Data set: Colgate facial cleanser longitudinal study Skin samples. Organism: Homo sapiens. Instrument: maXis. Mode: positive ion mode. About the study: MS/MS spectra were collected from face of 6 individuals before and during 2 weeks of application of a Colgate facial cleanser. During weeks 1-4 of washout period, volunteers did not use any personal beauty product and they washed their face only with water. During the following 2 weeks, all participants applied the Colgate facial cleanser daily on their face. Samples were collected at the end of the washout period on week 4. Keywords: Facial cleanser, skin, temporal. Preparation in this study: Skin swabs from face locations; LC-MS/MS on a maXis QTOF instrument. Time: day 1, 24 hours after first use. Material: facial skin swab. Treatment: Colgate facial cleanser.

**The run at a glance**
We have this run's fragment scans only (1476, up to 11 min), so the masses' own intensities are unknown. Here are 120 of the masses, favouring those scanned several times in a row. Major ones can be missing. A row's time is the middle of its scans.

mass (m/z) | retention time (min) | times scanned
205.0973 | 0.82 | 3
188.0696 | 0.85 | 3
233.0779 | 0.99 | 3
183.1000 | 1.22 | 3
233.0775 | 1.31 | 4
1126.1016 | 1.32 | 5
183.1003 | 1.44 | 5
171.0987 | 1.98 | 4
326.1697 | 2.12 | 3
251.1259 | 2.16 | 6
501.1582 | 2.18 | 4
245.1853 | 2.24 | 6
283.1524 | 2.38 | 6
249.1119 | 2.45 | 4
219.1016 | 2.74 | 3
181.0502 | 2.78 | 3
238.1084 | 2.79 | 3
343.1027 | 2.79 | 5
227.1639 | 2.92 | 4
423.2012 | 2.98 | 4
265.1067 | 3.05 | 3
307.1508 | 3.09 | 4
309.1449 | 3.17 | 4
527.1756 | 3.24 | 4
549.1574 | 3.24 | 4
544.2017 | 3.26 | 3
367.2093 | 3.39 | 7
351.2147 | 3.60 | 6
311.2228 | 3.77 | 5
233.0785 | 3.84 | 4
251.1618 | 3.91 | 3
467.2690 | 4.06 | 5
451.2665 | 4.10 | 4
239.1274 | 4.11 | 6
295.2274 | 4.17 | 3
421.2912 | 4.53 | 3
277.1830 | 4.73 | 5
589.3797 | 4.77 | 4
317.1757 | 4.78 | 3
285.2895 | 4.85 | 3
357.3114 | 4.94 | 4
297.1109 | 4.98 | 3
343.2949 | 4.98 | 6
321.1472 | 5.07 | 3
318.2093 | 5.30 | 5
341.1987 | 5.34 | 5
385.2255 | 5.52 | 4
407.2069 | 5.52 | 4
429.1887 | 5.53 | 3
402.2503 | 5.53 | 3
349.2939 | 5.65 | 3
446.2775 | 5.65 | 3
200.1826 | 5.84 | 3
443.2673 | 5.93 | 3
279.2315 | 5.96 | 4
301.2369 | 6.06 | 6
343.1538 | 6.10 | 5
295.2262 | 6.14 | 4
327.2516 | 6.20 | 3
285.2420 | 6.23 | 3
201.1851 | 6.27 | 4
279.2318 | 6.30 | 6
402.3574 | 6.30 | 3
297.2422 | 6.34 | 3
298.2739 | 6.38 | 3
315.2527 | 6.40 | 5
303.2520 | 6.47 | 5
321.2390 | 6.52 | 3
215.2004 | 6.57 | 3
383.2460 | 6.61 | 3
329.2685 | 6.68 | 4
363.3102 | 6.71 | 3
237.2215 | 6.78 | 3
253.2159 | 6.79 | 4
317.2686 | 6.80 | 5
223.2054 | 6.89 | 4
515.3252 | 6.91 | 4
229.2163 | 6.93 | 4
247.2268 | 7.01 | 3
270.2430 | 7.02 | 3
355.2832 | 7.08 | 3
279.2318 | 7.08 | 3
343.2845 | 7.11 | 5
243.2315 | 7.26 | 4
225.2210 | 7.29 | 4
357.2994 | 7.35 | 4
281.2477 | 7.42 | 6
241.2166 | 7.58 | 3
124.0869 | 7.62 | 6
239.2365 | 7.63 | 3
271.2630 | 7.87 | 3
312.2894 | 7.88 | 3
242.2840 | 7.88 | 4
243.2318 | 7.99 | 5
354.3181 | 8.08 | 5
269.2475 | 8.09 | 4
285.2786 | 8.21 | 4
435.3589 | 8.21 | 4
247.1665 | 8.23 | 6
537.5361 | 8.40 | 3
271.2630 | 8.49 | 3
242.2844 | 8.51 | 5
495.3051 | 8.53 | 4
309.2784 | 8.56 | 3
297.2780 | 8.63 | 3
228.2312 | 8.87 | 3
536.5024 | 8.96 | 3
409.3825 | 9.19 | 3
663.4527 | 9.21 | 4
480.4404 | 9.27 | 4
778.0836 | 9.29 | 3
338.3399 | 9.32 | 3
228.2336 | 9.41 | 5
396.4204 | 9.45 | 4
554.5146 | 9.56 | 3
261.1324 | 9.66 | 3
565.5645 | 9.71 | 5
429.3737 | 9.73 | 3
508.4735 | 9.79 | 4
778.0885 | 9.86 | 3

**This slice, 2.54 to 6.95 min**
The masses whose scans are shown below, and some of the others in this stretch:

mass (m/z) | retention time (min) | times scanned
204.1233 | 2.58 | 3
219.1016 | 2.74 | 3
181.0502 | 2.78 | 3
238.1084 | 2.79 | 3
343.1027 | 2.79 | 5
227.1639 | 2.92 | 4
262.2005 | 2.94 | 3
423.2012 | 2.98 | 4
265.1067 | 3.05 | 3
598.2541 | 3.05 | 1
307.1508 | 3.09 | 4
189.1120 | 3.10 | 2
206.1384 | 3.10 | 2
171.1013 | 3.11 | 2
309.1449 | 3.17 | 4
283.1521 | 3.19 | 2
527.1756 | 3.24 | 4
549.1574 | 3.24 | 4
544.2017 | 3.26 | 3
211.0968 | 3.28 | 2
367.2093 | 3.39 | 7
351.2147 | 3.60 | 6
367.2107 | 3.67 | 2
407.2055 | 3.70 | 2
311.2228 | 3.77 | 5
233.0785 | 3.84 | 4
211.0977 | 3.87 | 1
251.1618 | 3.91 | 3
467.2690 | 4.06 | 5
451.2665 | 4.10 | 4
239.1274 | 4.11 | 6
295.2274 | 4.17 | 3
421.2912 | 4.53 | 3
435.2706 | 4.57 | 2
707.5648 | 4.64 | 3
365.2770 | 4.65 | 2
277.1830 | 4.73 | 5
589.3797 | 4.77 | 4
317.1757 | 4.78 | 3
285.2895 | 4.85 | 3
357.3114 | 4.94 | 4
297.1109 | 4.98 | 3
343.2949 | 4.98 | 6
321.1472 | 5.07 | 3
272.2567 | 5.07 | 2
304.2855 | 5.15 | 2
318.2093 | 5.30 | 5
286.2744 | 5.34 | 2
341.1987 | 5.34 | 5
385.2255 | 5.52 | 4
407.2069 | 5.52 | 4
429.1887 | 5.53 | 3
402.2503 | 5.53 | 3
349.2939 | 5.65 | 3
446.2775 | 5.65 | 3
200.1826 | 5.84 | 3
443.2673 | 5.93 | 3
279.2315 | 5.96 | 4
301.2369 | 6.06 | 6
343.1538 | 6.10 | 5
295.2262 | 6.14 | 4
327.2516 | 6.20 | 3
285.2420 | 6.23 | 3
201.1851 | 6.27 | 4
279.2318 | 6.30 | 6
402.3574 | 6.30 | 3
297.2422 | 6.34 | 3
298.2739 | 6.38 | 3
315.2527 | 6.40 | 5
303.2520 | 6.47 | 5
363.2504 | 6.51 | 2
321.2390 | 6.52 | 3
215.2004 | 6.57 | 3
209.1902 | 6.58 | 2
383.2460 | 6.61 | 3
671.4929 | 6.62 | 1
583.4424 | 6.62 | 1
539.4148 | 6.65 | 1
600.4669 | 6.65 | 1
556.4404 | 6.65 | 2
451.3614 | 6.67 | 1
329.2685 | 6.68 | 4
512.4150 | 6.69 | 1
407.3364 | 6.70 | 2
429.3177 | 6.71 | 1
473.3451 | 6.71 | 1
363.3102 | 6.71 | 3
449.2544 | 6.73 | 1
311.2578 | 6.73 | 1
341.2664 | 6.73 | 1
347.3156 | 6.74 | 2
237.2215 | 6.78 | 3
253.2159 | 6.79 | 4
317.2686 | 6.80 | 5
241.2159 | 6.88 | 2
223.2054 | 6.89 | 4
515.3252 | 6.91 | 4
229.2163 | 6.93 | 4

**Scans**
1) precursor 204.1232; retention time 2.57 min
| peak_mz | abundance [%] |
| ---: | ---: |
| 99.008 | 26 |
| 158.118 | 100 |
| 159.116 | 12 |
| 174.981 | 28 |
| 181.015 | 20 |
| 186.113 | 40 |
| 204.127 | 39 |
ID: The ion is C9H18NO4+.
Peaks:
  186.113 = C9H16NO3+ (H2O lost)
  158.118 = C8H16NO2+ (CH2O2 lost)
  99.008 = C4H3O3+

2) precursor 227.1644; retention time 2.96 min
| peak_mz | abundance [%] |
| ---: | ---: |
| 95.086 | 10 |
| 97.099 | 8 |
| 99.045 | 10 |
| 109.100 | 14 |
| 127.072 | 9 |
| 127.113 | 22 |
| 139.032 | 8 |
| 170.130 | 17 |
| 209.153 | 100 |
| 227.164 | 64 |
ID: The ion is C13H23O3+.
Peaks:
  227.164 = precursor
  209.153 = C13H21O2+ (H2O lost)
  127.113 = C8H15O+ (C5H8O2 lost)
  109.100 = C8H13+ (C5H10O3 lost)
  95.086 = C7H11+ (C6H12O3 lost)
Structure candidates for C13H22O3 [M+H]+, most likely first:
  CC12CCC(O)C(C)(C)C13CCC(C2)OO3, p=0.07
  CC(O)C=CC1C2(C)COC1(C)CC(O)C2, p=0.07
  3-acetyl-3-butylheptane-2,6-dione, CCCCC(CCC(C)=O)(C(C)=O)C(C)=O, p=0.06
  something else, p=0.80

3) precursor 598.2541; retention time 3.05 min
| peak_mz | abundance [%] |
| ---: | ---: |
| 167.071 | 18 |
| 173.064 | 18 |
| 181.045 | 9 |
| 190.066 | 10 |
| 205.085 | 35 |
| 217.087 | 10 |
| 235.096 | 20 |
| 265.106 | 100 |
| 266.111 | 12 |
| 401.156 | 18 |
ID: Ion formula probably C34H36N3O7+.
Peaks:
  265.106 = C14H17O5+
  235.096 = C13H15O4+
  205.085 = C12H13O3+
  190.066 = C14H8N+
  181.045 = C4H9N2O6+
  167.071 = C9H11O3+

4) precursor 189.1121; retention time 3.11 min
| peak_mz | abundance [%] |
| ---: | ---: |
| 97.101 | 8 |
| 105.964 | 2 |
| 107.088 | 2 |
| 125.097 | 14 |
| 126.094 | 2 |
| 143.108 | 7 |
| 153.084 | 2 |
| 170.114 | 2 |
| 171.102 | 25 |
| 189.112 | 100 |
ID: Level 2: Azelaic acid | C9H16O4 | [M+H]+ | C(CCCCCCC(=O)O)C(=O)O In shorthand, FA 9:1;O2. Class: Fatty Acyls.
Peaks:
  189.112 = precursor
  171.102 = C9H15O3+ (H2O lost)
  143.108 = C8H15O2+ (CH2O2 lost)
  125.097 = C8H13O+ (CH2O2 + H2O lost)
  97.101 = C7H13+ (C2H4O4 lost)

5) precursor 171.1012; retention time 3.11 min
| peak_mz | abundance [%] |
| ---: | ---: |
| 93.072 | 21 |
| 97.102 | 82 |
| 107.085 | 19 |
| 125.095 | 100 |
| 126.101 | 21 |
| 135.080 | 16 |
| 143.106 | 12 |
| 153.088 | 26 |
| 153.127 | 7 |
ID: Comes out with scan 4, and the two masses fit one molecule, C9H16O4, as [M+H]+ there and [M+H-H2O]+ here. So this ion is probably C9H15O3+.
Peaks:
  143.106 = C8H15O2+ (CO lost)
  135.080 = C9H11O+ (2 H2O lost)
  125.095 = C8H13O+ (CH2O2 lost)
  107.085 = C8H11+ (CH2O2 + H2O lost)
  97.102 = C7H13+ (C2H2O3 lost)

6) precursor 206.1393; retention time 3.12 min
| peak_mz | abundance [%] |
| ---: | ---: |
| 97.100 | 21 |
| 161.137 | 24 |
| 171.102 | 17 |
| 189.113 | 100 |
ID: Elutes with scan 4, and together they fit one molecule, C9H16O4, as [M+H]+ there and [M+NH4]+ here. That would make the ion C9H20NO4+.
Peaks:
  189.113 = C9H17O4+ (NH3 lost)
  171.102 = C9H15O3+ (H2O + NH3 lost)
  97.100 = C7H13+ (C2H7NO4 lost)

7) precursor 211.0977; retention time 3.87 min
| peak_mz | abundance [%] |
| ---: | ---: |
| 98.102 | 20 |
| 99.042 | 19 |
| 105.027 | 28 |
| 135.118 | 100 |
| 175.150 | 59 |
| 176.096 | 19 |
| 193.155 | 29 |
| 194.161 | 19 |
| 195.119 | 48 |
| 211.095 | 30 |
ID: Ion formula probably C11H15O4+. Another ion of the same compound would help confirm this. Much of the strong signal is not assigned to this ion.

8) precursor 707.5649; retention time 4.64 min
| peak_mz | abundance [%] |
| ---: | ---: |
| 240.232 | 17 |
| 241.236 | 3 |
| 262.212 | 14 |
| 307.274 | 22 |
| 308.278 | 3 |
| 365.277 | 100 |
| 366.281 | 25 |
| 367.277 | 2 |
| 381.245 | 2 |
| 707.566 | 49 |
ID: The ion is C38H76N4NaO6+. Class: Carboxylic acids and derivatives.
Peaks:
  240.232 = C15H30NO+

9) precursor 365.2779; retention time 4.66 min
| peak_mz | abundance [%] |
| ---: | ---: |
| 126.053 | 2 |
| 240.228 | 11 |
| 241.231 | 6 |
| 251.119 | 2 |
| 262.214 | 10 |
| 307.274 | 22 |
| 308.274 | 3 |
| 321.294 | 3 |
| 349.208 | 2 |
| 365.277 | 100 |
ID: [M+Na]+ of C19H38N2O3; probably Lauramidopropyl betaine, CCCCCCCCCCCC(=O)NCCC[N+](C)(C)CC(=O)[O-] or a near isomer. Class: Carboxylic acids and derivatives. A better scan would help confirm this.
Peaks:
  365.277 = precursor
  262.214 = C15H29NNaO+ (C4H9NO2 lost)
  126.053 = C4H9NNaO2+

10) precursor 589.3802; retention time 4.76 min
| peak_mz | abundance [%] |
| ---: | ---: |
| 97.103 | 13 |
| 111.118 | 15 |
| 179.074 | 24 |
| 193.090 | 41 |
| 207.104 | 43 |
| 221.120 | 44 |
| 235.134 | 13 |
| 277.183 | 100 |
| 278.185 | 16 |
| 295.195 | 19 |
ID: The ion is C28H61O8S2+.
Peaks:
  295.195 = C14H31O4S+
  277.183 = C14H29O3S+
  221.120 = C10H21O3S+
  207.104 = C9H19O3S+
  193.090 = C8H17O3S+
  179.074 = C7H15O3S+
  111.118 = C8H15+

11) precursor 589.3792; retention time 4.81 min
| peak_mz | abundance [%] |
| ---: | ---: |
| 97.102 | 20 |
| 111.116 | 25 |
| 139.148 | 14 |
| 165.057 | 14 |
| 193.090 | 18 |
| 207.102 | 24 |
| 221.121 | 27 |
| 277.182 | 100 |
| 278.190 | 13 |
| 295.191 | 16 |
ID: The ion is C28H61O8S2+.
Peaks:
  277.182 = C14H29O3S+
  221.121 = C10H21O3S+
  207.102 = C12H15O3+
  193.090 = C8H17O3S+
  165.057 = C6H13O3S+
  139.148 = C10H19+
  111.116 = C8H15+
  97.102 = C7H13+

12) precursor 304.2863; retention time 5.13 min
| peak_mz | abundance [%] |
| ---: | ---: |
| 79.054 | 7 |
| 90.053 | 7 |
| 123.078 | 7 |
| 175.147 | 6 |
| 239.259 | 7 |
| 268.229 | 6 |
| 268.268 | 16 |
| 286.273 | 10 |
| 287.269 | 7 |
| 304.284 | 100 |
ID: The ion is C17H38NO3+. A better scan would help confirm this.

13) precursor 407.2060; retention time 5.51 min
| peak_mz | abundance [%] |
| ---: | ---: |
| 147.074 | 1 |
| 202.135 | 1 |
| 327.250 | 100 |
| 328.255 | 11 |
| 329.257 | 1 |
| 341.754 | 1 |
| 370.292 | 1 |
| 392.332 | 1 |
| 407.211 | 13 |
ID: Likely formula C17H36O7S ([M+Na]+, ion C17H36NaO7S+). Class: Organic sulfuric acids and derivatives.
Peaks:
  407.211 = precursor
  327.250 = C17H36NaO4+ (SO3 lost)
Structure candidates for C17H36O7S [M+Na]+, most likely first:
  2-[2-(2-undecoxyethoxy)ethoxy]ethyl hydrogen sulfate, CCCCCCCCCCCOCCOCCOCCOS(=O)(=O)O, p=0.46
  something else, p=0.54

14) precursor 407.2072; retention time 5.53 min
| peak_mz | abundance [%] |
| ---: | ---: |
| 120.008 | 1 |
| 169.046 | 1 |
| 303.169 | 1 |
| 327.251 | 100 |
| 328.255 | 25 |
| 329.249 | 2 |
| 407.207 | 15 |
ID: Likely formula C17H36O7S ([M+Na]+, ion C17H36NaO7S+). Class: Organic sulfuric acids and derivatives.
Peaks:
  407.207 = precursor
  327.251 = C17H36NaO4+ (SO3 lost)
Structure candidates for C17H36O7S [M+Na]+, most likely first:
  2-[2-(2-undecoxyethoxy)ethoxy]ethyl hydrogen sulfate, CCCCCCCCCCCOCCOCCOCCOS(=O)(=O)O, p=0.46
  something else, p=0.54

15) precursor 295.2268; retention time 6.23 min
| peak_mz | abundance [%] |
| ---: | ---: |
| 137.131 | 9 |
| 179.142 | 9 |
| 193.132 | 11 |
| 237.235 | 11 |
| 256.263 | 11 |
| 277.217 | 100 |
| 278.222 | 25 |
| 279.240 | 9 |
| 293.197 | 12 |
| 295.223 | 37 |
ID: Likely formula C18H30O3 ([M+H]+, ion C18H31O3+).
Peaks:
  277.217 = C18H29O2+ (H2O lost)
  179.142 = C12H19O+ (C6H12O2 lost)
  137.131 = C10H17+ (C8H14O3 lost)

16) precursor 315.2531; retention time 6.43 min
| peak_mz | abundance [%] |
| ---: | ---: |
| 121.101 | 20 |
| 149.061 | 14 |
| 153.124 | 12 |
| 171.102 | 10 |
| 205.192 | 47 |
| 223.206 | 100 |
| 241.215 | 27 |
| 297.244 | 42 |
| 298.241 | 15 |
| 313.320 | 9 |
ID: Likely formula C18H34O4 ([M+H]+, ion C18H35O4+). Class: Glycerolipids.
Peaks:
  297.244 = C18H33O3+ (H2O lost)
  241.215 = C15H29O2+ (C3H6O2 lost)
  223.206 = C15H27O+ (C3H8O3 lost)
  171.102 = C9H15O3+ (C9H20O lost)
  121.101 = C9H13+

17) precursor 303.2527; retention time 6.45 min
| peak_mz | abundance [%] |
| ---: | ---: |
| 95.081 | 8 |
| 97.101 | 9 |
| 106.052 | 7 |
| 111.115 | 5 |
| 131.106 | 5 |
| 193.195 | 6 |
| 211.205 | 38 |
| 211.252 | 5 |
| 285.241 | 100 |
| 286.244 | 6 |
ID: Tentative: MG 14:0 (C17H34O4, [M+H]+). Belongs to monoacylglycerol.
Peaks:
  285.241 = C17H33O3+ (H2O lost)
  211.205 = C14H27O+ (C3H8O3 lost)
  193.195 = C14H25+
  111.115 = C8H15+ (C9H20O4 lost)
  97.101 = C7H13+

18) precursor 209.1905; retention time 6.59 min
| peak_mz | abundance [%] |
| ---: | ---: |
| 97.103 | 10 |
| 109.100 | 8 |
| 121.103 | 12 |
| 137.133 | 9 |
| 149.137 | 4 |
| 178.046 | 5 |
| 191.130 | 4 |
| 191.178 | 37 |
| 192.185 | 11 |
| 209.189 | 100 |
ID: The ion is C14H25O+.
Peaks:
  209.189 = precursor
  191.178 = C14H23+ (H2O lost)
  137.133 = C10H17+ (C4H8O lost)
  109.100 = C8H13+ (C6H12O lost)

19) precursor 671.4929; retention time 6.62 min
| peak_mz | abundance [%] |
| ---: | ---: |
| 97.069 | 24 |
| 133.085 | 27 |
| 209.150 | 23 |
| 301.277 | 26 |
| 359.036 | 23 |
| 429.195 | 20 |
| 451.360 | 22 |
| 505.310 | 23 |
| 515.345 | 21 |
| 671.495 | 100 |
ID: Ion formula probably C34H71O12+. A better scan would help confirm this.

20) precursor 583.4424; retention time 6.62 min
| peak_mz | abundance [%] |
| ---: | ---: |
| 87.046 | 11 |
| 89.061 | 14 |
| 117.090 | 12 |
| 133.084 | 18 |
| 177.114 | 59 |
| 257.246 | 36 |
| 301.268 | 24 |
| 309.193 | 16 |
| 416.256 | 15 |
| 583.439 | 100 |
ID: The ion is C30H63O10+.

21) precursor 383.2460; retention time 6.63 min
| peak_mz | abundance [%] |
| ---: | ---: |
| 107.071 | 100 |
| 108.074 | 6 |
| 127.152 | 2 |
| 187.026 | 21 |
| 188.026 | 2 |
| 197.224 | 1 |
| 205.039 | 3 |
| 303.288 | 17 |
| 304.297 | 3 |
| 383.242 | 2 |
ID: [M+H]+ of C18H38O6S; probably 2-(2-tetradecoxyethoxy)ethyl hydrogen sulfate, CCCCCCCCCCCCCCOCCOCCOS(=O)(=O)O or a near isomer. Class: Organic sulfuric acids and derivatives.
Peaks:
  383.242 = precursor
  303.288 = C18H39O3+ (SO3 lost)
  187.026 = C4H11O6S+ (C14H28 lost)
  107.071 = C4H11O3+

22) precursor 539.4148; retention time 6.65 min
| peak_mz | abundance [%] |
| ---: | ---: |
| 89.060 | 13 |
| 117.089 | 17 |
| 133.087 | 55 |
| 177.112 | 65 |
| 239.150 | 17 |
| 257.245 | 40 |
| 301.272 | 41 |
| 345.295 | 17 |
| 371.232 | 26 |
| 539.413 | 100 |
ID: Likely formula C28H58O9 ([M+H]+, ion C28H59O9+).

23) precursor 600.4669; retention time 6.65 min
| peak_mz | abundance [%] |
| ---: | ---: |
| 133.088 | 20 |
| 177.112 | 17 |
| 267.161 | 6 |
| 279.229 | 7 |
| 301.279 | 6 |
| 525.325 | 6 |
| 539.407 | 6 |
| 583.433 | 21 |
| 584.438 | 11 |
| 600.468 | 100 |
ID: The ion is C30H66NO10+.

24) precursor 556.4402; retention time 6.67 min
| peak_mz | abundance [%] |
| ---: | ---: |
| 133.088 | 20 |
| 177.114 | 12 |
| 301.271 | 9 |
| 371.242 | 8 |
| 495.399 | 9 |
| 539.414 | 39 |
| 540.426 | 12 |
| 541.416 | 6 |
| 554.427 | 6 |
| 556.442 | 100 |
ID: Appears at about the same time as scan 22, and the two masses fit one molecule, C28H58O9, as [M+H]+ there and [M+NH4]+ here. That would make the ion C28H62NO9+.
Peaks:
  556.442 = precursor
  539.414 = C28H59O9+ (NH3 lost)
  301.271 = C18H37O3+

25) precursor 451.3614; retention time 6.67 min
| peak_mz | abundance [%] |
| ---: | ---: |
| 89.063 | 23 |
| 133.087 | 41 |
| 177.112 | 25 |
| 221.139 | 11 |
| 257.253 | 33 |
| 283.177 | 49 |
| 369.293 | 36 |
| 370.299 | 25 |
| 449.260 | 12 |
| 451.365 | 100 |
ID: The ion is C24H51O7+. A better scan would help confirm this.

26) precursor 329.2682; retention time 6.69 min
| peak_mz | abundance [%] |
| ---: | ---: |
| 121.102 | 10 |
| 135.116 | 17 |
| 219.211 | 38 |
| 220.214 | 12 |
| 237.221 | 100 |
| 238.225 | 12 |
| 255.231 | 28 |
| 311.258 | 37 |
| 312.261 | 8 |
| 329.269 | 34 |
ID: Probably MG 16:1, C19H36O4, as [M+H]+.
Peaks:
  329.269 = precursor
  311.258 = C19H35O3+ (H2O lost)
  255.231 = C16H31O2+ (C3H6O2 lost)
  237.221 = C16H29O+ (C3H8O3 lost)
  219.211 = C16H27+
  135.116 = C10H15+
  121.102 = C9H13+

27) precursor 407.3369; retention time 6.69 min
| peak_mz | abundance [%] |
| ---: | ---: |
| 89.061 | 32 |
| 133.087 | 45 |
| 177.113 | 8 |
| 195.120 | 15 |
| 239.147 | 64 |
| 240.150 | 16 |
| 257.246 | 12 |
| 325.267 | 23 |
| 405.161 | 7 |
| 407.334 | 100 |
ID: [M+H]+ of C22H46O6; probably Laureth-5, CCCCCCCCCCCCOCCOCCOCCOCCOCCO or a near isomer. Class: Organooxygen compounds. A better scan would help confirm this.
Peaks:
  407.334 = precursor
  257.246 = C16H33O2+ (C6H14O4 lost)
  239.147 = C10H23O6+ (C12H24 lost)
Structure candidates for C22H46O6 [M+H]+, most likely first:
  Laureth-5, CCCCCCCCCCCCOCCOCCOCCOCCOCCO, p=0.38
  something else, p=0.62

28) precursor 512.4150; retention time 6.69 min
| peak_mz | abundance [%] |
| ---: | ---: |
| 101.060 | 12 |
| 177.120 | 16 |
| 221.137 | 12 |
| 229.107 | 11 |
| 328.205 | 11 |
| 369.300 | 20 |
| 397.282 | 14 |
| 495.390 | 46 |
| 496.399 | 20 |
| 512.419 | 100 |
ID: The ion is C26H58NO8+. A better scan would help confirm this.

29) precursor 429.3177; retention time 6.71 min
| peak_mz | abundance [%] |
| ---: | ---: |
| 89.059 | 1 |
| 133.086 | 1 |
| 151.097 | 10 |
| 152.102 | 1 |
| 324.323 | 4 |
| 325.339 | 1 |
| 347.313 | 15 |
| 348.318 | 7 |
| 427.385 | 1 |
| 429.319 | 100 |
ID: Appears at about the same time as scan 27, and the two masses fit one molecule, C22H46O6, as [M+H]+ there and [M+Na]+ here. That would make the ion C22H46NaO6+.
Peaks:
  429.319 = precursor
  347.313 = C20H43O4+ (C2H3NaO2 lost)
  151.097 = C6H15O4+

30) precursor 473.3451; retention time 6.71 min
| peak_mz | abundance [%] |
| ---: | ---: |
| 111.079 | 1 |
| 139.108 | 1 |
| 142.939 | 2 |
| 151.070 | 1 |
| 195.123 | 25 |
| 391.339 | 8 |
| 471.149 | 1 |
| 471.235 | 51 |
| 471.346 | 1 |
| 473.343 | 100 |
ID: Ion formula probably C24H50NaO7+. Another ion of the same compound would help confirm this.

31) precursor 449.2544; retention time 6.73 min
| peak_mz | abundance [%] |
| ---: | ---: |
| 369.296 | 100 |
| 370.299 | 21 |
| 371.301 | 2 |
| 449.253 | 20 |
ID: [M+Na]+ of C20H42O7S; probably 2-[2-(2-tetradecoxyethoxy)ethoxy]ethyl hydrogen sulfate, CCCCCCCCCCCCCCOCCOCCOCCOS(=O)(=O)O or a near isomer. Class: Organic sulfuric acids and derivatives.
Peaks:
  449.253 = precursor
  369.296 = C20H42NaO4+ (SO3 lost)

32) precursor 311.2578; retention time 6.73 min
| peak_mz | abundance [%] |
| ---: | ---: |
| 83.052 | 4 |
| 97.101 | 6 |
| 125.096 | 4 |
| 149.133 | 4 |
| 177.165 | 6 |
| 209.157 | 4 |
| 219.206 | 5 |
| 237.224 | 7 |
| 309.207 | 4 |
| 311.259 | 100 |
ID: Likely formula C19H34O3 ([M+H]+, ion C19H35O3+).

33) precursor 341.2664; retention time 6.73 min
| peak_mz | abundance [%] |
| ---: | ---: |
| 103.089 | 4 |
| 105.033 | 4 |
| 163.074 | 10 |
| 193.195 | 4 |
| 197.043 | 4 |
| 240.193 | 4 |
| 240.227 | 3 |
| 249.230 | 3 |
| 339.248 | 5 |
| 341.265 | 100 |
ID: Ion formula probably C20H37O4+. A better scan would help confirm this.

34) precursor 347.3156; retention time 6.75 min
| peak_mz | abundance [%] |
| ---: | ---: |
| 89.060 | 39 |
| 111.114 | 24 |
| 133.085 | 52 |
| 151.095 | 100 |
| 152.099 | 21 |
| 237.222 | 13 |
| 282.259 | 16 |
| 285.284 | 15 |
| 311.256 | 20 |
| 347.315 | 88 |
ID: Likely formula C20H42O4 ([M+H]+, ion C20H43O4+). Class: Organooxygen compounds.
Peaks:
  347.315 = precursor
  151.095 = C6H15O4+ (C14H28 lost)
Structure candidates for C20H42O4 [M+H]+, most likely first:
  2-[2-(2-tetradecoxyethoxy)ethoxy]ethanol, CCCCCCCCCCCCCCOCCOCCOCCO, p=0.44
  something else, p=0.56

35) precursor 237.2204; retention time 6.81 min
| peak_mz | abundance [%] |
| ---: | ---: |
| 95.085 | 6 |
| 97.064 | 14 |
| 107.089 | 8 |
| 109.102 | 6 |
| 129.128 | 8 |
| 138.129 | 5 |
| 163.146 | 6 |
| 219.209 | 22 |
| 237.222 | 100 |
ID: The ion is C16H29O+. May be an in-source fragment.
Peaks:
  237.222 = precursor
  219.209 = C16H27+ (H2O lost)
  129.128 = C8H17O+ (C8H12 lost)
  109.102 = C8H13+ (C8H16O lost)
  97.064 = C6H9O+ (C10H20 lost)
  95.085 = C7H11+ (C9H18O lost)

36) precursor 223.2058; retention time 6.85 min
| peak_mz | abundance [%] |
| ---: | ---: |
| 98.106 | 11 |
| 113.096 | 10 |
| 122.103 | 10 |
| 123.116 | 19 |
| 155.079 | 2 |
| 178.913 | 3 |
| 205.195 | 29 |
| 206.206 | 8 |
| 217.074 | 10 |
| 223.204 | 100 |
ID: The ion is C15H27O+.
Peaks:
  223.204 = precursor
  205.195 = C15H25+ (H2O lost)
  123.116 = C9H15+ (C6H12O lost)
  113.096 = C7H13O+ (C8H14 lost)
Structure candidates for C15H26O [M+H]+, most likely first:
  Junicedranol, CC1(C)CCCC2(C)C3(C)CCC12CC3O, p=0.28
  C=CC1(C)CCC2C(C)(C)CCCC2(C)O1, p=0.08
  something else, p=0.64

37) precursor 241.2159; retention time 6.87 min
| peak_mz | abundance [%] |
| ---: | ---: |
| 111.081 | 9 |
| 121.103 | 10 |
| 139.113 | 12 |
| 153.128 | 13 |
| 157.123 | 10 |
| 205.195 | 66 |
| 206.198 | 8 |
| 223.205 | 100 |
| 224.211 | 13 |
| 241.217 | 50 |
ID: Likely formula C15H28O2 ([M+H]+, ion C15H29O2+).
Peaks:
  241.217 = precursor
  223.205 = C15H27O+ (H2O lost)
  205.195 = C15H25+ (2 H2O lost)
  157.123 = C9H17O2+ (C6H12 lost)
  153.128 = C10H17O+ (C5H12O lost)
  139.113 = C9H15O+ (C6H14O lost)
  111.081 = C7H11O+ (C8H18O lost)

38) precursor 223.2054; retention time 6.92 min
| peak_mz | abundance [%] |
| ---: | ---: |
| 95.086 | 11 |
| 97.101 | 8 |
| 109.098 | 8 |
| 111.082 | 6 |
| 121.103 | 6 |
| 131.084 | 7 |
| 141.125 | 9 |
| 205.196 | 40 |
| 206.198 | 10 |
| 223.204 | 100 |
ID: Appears at about the same time as scan 37, and together they fit one molecule, C15H28O2, as [M+H]+ there and [M+H-H2O]+ here. So this ion is probably C15H27O+.
Peaks:
  223.204 = precursor
  205.196 = C15H25+ (H2O lost)
  111.082 = C7H11O+ (C8H16 lost)
  97.101 = C7H13+ (C8H14O lost)
  95.086 = C7H11+ (C8H16O lost)

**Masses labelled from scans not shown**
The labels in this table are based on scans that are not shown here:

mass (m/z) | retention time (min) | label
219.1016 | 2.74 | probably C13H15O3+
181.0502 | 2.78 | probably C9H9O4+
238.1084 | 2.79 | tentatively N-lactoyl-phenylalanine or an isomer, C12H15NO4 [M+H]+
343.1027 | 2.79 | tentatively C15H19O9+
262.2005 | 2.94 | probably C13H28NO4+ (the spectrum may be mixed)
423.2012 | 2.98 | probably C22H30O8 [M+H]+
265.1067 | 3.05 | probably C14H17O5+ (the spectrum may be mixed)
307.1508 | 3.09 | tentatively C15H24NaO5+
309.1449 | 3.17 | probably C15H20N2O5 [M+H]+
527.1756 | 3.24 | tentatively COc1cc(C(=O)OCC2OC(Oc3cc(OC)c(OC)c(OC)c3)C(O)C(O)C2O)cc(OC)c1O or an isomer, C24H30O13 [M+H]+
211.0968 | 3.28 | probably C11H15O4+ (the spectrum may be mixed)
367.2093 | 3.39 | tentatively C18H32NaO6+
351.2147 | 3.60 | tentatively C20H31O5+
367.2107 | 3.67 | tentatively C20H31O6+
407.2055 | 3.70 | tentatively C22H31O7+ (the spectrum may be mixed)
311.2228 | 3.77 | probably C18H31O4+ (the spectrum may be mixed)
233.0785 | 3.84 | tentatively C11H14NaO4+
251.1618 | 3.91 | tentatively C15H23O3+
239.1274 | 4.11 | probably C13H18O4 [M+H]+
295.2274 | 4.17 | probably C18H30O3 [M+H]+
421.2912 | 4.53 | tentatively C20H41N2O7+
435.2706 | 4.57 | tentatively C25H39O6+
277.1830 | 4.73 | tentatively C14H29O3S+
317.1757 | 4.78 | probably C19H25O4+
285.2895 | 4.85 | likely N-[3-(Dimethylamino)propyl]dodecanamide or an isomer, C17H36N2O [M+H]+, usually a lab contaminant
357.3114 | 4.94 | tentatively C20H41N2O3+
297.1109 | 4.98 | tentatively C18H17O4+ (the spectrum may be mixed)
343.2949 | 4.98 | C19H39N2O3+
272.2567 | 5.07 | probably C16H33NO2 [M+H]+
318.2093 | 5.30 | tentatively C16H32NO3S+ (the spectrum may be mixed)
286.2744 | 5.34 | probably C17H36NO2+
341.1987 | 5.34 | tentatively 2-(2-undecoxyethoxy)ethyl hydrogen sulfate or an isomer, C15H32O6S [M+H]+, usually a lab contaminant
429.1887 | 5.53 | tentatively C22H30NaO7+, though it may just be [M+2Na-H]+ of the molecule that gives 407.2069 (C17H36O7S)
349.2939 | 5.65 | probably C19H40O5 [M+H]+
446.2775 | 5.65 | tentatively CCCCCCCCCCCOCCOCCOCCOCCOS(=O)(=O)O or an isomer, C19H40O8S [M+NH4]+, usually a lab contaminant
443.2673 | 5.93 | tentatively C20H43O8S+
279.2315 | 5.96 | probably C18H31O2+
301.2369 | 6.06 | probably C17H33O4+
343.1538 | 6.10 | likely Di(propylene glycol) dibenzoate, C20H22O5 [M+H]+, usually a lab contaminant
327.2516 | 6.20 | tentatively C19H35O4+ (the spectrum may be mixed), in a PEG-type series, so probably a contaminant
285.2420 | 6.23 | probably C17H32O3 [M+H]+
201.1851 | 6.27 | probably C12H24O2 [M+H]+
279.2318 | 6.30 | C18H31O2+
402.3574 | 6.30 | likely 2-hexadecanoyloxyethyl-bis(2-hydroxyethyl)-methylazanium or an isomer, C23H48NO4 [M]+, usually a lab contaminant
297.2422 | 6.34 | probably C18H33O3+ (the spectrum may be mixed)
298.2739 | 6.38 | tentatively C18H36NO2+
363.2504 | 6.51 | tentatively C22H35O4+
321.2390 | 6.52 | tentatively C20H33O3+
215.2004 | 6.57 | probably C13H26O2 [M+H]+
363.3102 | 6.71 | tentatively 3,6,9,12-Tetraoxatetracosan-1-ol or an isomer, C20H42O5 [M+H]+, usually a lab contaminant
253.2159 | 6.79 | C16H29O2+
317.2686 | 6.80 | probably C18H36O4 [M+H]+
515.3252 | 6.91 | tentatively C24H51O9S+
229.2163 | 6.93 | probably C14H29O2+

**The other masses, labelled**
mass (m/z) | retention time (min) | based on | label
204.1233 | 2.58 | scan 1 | C9H18NO4+
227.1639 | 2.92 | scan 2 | C13H23O3+
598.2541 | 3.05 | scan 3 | tentatively C34H36N3O7+
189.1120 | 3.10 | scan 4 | putatively Azelaic acid, C9H16O4 [M+H]+
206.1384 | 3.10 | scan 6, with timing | probably [M+NH4]+ of the molecule that gives 189.1120 (putatively Azelaic acid)
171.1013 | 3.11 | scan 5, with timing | probably [M+H-H2O]+ of the molecule that gives 189.1120 (putatively Azelaic acid)
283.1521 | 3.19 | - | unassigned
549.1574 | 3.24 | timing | probably [M+Na]+ of the molecule that gives 527.1756 (C24H30O13)
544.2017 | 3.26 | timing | probably [M+NH4]+ of the molecule that gives 527.1756 (C24H30O13)
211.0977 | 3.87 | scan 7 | tentatively C11H15O4+ (the spectrum may be mixed)
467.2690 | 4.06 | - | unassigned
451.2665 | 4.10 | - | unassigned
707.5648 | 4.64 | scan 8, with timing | probably [2M+Na]+ of the molecule that gives 365.2770 (likely Lauramidopropyl betaine or an isomer), usually a lab contaminant
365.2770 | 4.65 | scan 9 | likely Lauramidopropyl betaine or an isomer, C19H38N2O3 [M+Na]+, usually a lab contaminant
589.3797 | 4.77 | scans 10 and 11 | C28H61O8S2+
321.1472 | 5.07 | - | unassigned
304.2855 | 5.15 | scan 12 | probably C17H38NO3+
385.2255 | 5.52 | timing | probably [M+H]+ of the molecule that gives 407.2069 (C17H36O7S)
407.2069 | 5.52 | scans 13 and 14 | probably C17H36O7S [M+Na]+
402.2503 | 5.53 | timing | probably [M+NH4]+ of the molecule that gives 407.2069 (C17H36O7S)
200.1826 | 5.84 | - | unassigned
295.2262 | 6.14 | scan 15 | probably C18H30O3 [M+H]+
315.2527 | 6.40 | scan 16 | probably C18H34O4 [M+H]+
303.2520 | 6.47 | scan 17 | tentatively MG 14:0 or an isomer, C17H34O4 [M+H]+
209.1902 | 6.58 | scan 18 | C14H25O+
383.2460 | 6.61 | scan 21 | likely 2-(2-tetradecoxyethoxy)ethyl hydrogen sulfate or an isomer, C18H38O6S [M+H]+, usually a lab contaminant
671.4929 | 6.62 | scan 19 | tentatively C34H71O12+
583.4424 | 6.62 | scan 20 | probably C30H63O10+
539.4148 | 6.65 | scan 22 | probably C28H58O9 [M+H]+
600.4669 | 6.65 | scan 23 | probably C30H66NO10+, in a PEG-type series, so probably a contaminant
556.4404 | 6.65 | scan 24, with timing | probably [M+NH4]+ of the molecule that gives 539.4148 (C28H58O9)
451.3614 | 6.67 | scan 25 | probably C24H51O7+
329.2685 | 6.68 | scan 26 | likely MG 16:1, C19H36O4 [M+H]+
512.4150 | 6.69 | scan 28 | probably C26H58NO8+, in a PEG-type series, so probably a contaminant
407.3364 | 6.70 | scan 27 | likely Laureth-5 or an isomer, C22H46O6 [M+H]+, usually a lab contaminant
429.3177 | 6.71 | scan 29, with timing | probably [M+Na]+ of the molecule that gives 407.3364 (likely Laureth-5 or an isomer), usually a lab contaminant
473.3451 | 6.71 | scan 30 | tentatively C24H50NaO7+
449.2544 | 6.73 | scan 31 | likely 2-[2-(2-tetradecoxyethoxy)ethoxy]ethyl hydrogen sulfate or an isomer, C20H42O7S [M+Na]+, usually a lab contaminant
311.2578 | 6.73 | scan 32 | probably C19H34O3 [M+H]+
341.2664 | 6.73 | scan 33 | tentatively C20H37O4+
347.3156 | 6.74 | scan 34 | probably C20H42O4 [M+H]+
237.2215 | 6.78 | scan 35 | C16H29O+
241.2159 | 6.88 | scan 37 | probably C15H28O2 [M+H]+
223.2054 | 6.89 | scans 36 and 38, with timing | probably [M+H-H2O]+ of the molecule that gives 241.2159 (C15H28O2)

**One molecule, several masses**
- At 3.10 min, 3 masses probably come from one molecule, putatively Azelaic acid (C9H16O4): 189.1120 [M+H]+, 206.1384 [M+NH4]+ and 171.1013 [M+H-H2O]+.
- At 3.24 min, 3 masses probably come from one molecule, tentatively COc1cc(C(=O)OCC2OC(Oc3cc(OC)c(OC)c(OC)c3)C(O)C(O)C2O)cc(OC)c1O or an isomer (C24H30O13): 527.1756 [M+H]+, 549.1574 [M+Na]+ and 544.2017 [M+NH4]+.
- At 4.65 min, 2 masses probably come from one molecule, likely Lauramidopropyl betaine or an isomer (C19H38N2O3), usually a lab contaminant: 365.2770 [M+Na]+ and 707.5648 [2M+Na]+.
- At 5.52 min, 3 masses probably come from one molecule, C17H36O7S: 407.2069 [M+Na]+, 385.2255 [M+H]+ and 402.2503 [M+NH4]+.
- At 6.65 min, 2 masses probably come from one molecule, C28H58O9: 539.4148 [M+H]+ and 556.4404 [M+NH4]+.
- At 6.70 min, 2 masses probably come from one molecule, likely Laureth-5 or an isomer (C22H46O6), usually a lab contaminant: 407.3364 [M+H]+ and 429.3177 [M+Na]+.
- At 6.88 min, 2 masses probably come from one molecule, C15H28O2: 241.2159 [M+H]+ and 223.2054 [M+H-H2O]+.